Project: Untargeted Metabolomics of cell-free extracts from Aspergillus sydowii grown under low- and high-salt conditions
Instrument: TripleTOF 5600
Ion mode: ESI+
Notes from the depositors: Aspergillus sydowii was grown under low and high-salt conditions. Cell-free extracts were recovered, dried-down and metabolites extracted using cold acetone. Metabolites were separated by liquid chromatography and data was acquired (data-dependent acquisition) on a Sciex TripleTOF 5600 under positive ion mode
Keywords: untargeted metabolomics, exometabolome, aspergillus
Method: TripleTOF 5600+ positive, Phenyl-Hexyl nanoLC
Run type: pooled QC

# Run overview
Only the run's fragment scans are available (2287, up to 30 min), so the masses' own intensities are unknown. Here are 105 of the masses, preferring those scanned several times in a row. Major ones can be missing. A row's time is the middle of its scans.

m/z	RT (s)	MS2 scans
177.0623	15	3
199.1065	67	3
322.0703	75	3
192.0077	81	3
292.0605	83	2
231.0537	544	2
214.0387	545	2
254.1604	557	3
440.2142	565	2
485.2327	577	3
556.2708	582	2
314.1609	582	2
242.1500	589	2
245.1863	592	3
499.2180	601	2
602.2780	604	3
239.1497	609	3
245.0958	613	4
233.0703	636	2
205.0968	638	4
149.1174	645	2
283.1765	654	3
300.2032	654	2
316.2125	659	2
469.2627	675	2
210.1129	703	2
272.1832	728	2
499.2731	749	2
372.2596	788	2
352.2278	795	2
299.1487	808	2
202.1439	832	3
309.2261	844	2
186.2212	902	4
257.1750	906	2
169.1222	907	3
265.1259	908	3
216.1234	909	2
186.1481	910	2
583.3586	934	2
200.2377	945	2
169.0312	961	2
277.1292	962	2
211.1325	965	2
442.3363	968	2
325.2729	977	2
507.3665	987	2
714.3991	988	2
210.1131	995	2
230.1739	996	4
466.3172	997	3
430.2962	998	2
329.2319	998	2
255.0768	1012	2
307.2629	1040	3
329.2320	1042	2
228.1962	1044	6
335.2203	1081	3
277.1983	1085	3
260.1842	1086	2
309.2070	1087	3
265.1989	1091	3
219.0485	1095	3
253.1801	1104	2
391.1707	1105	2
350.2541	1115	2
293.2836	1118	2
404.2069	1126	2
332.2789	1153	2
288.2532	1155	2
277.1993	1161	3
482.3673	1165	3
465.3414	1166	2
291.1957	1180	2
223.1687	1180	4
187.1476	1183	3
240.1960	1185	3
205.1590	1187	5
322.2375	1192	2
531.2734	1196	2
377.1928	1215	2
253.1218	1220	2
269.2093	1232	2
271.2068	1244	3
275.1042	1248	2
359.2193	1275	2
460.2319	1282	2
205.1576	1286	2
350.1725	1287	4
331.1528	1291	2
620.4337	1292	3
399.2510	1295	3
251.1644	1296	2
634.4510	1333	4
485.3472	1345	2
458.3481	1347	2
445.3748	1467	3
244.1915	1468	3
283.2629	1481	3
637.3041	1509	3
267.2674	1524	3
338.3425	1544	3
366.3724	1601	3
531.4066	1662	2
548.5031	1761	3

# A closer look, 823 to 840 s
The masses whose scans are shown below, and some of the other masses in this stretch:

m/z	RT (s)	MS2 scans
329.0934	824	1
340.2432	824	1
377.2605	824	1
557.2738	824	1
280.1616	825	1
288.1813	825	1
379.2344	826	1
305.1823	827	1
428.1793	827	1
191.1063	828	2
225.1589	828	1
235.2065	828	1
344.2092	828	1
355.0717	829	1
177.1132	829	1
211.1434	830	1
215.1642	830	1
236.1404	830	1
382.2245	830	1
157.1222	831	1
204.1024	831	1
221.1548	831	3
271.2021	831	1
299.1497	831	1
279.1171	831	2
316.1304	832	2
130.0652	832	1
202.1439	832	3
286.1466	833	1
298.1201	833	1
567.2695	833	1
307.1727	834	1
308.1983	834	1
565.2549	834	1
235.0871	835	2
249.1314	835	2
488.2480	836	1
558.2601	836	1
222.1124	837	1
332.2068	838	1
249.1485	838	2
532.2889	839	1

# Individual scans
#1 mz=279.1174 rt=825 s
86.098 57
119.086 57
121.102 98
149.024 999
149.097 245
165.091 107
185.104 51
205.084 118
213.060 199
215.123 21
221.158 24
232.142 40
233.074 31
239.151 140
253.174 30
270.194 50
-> Composition C14H19N2O2S+; not identified further. This scan alone may not settle the call. Much of the strong signal is not assigned to this ion.

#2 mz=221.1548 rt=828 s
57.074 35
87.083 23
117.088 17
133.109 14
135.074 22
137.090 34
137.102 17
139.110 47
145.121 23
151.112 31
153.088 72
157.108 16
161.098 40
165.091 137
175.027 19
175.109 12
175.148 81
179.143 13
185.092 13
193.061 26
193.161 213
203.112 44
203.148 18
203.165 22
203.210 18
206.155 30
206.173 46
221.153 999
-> Mass differences fit CO to 193.161. Tentative composition C14H21O2+.

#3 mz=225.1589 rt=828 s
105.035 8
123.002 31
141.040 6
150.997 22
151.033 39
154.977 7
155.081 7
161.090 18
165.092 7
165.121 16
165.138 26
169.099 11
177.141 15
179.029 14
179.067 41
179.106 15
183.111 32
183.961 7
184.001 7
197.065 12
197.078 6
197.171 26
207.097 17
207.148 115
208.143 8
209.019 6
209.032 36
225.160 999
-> Mass differences fit H2O to 207.148, C2H4O2 to 165.138.

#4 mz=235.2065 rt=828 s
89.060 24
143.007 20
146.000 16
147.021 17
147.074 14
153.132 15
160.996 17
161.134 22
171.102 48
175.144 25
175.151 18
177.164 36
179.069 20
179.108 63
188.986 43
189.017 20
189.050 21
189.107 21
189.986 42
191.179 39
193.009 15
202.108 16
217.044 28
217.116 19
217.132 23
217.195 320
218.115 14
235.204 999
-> Mass differences fit H2O to 217.195. Tentative composition C16H27O+. Estimated probability 0.76.
Possible structures for C16H26O [M+H]+ (probability):
0.10 CC(C)C1OC2CCCCC2C2=CCCCC21
0.06 CCCC1OC2CCCCC2C2=CCCCC21
0.84 not listed

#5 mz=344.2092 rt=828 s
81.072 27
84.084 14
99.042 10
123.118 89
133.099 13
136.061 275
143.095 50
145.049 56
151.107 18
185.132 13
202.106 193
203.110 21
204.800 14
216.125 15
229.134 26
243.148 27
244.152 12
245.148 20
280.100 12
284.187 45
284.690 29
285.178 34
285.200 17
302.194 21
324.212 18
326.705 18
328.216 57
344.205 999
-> Mass differences fit C2H4O2 to 284.187. By mass alone: 123.118 C9H15+.

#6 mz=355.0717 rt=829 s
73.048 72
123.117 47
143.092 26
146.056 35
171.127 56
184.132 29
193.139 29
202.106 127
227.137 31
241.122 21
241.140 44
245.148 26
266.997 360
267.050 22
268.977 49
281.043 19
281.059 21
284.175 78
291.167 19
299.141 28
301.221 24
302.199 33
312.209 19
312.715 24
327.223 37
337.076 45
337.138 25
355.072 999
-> Reads as siloxane background ion. This scan alone may not settle the call. Estimated probability 0.92.

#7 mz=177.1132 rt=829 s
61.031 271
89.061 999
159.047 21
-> Composition C8H17O4+; not identified further. Estimated probability 1.00.

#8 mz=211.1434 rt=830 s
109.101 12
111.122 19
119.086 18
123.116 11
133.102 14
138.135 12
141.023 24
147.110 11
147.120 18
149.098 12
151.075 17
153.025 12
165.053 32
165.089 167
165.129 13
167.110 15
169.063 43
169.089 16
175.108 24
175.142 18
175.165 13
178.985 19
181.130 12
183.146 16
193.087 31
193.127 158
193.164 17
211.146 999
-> By mass alone: 119.086 C9H11+.

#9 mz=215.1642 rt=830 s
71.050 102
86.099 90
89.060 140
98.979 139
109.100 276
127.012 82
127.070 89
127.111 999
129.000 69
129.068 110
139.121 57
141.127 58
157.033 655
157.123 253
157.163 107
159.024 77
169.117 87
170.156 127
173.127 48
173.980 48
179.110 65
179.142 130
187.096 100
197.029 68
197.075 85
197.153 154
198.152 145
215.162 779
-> Mass differences fit H2O to 197.153. By mass alone: 89.060 C4H9O2+.

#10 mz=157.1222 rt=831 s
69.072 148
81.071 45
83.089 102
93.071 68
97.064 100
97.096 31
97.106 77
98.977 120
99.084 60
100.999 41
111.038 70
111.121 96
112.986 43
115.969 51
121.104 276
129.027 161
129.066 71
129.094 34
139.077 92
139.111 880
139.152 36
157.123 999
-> Mass differences fit H2O to 139.111. Composition C9H17O2+; not identified further. This scan alone may not settle the call.

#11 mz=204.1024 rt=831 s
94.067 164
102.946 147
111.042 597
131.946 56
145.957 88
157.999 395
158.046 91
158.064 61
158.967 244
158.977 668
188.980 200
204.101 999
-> Tentative composition C12H14NO2+. Much of the strong signal is not assigned to this ion.

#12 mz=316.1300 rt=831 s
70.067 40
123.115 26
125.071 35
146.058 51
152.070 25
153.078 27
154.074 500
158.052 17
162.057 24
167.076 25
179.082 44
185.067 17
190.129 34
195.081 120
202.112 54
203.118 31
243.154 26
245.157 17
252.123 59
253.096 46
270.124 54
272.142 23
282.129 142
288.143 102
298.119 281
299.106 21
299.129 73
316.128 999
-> Likely formula C16H17N3O4 ([M+H]+, ion C16H18N3O4+). Estimated probability 0.96.
Possible structures for C16H17N3O4 [M+H]+ (probability):
0.11 Asperochramide D, O=C1NC(CC2(O)C(=O)Nc3ccccc32)C(=O)N2CCCC12
0.89 not listed

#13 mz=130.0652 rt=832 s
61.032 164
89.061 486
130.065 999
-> Tentative composition C9H8N+.

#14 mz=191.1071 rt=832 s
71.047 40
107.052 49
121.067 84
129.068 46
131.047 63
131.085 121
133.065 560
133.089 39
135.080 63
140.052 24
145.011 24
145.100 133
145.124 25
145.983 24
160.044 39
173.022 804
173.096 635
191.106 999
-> Mass differences fit H2O to 173.096, C2H4O2 to 131.085. Likely formula C12H14O2 ([M+H]+, ion C12H15O2+). This scan alone may not settle the call. Estimated probability 0.89.
Possible structures for C12H14O2 [M+H]+ (probability):
0.14 1-phenylhexane-1,5-dione, CC(=O)CCCC(=O)c1ccccc1
0.86 not listed

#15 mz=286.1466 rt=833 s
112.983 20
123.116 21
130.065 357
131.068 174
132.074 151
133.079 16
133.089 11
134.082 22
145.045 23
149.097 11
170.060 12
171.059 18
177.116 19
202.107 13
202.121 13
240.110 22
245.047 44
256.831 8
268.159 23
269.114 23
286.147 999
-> [M+H]+ of C16H17N3O2; probably cyclo(L-Trp-L-Pro), O=C1NC(Cc2c[nH]c3ccccc23)C(=O)N2CCCC12 or a near isomer. The selected precursor is its M+2 isotope peak. Estimated probability 0.70.

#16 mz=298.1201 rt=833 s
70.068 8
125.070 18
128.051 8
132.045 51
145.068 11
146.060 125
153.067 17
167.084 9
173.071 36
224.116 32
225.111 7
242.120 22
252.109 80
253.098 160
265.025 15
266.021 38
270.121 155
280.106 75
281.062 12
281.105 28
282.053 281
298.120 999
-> Elutes with scan 12, and together they fit one molecule, C16H17N3O4, as [M+H]+ there and [M+H-H2O]+ here. So this ion is probably C16H16N3O3+.

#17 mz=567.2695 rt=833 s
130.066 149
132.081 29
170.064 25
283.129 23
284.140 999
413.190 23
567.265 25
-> Composition C32H35N6O4+; not identified further. Estimated probability 1.00.

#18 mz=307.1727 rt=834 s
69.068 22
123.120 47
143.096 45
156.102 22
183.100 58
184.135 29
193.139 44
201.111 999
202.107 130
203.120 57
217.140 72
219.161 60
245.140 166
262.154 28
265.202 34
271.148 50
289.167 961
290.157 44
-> Tentative formulas, best first: C14H27O7+, score 0.13.

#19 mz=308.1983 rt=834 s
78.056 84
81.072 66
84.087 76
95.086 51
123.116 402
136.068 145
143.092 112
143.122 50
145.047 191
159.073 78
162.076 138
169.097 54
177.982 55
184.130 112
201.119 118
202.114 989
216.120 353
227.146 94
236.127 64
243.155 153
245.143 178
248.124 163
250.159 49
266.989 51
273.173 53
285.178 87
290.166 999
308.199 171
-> By mass alone: 143.092 C5H11N4O+, 95.086 C7H11+, 81.072 C6H9+, 78.056 C2H8NO2+.

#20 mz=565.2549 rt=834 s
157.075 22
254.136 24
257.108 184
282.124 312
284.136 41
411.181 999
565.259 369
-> Tentative composition C32H33N6O4+. Estimated probability 0.58.
Possible structures for C32H32N6O4 [M+H]+ (probability):
0.11 O=C1NC(Cc2cn(C34CC5C(=O)N6CCCC6C(=O)N5C3Nc3ccccc34)c3ccccc23)C(=O)N2CCCC12 (in silico)
0.08 Iso-naseseazine B, O=C1NC(Cc2c[nH]c3cc(C45CC6C(=O)N7CCCC7C(=O)N6C4Nc4ccccc45)ccc23)C(=O)N2CCCC12
0.81 not listed

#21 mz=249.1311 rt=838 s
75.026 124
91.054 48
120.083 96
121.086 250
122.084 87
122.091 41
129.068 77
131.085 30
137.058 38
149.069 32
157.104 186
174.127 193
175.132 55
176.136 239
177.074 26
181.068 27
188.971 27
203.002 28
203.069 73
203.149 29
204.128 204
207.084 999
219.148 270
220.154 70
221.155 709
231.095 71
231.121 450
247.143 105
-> Mass differences fit H2O to 231.121, C3H6 to 207.084. Tentative composition C15H21OS+. This scan alone may not settle the call.

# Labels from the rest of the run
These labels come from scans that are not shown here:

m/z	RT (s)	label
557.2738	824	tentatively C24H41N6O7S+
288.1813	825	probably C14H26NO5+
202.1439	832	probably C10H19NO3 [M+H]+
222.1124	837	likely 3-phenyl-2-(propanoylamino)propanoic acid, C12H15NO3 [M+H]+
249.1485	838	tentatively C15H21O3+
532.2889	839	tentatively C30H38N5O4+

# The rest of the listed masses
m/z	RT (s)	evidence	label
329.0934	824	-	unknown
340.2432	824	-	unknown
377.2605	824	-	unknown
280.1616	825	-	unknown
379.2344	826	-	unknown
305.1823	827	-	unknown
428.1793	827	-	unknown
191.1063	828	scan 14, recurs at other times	probably C12H14O2 [M+H]+ (perhaps background, or a peak's tail)
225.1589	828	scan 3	unknown
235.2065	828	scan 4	tentatively C16H27O+
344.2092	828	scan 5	unknown
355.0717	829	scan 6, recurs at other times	probably a siloxane background ion (perhaps background, or a peak's tail)
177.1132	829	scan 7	C8H17O4+
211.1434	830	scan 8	unknown
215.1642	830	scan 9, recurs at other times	unknown (perhaps background, or a peak's tail)
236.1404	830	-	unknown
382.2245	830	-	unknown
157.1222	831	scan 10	probably C9H17O2+
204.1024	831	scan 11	tentatively C12H14NO2+ (the spectrum may be mixed)
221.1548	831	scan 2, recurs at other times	tentatively C14H21O2+ (perhaps background, or a peak's tail)
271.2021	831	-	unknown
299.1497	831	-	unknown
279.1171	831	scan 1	probably C14H19N2O2S+ (the spectrum may be mixed)
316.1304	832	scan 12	probably C16H17N3O4 [M+H]+
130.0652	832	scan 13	tentatively C9H8N+
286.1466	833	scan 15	perhaps an isotope peak of C16H18N3O2+
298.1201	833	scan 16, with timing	probably [M+H-H2O]+ of the molecule that gives 316.1304 (C16H17N3O4)
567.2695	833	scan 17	C32H35N6O4+
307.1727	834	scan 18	unknown
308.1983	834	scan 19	unknown
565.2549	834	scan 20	tentatively C32H33N6O4+
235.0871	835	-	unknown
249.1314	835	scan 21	tentatively C15H21OS+
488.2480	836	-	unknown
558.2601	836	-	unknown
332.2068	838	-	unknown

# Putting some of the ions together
- At 832 s, 2 masses probably come from one molecule, C16H17N3O4: 316.1304 [M+H]+ and 298.1201 [M+H-H2O]+.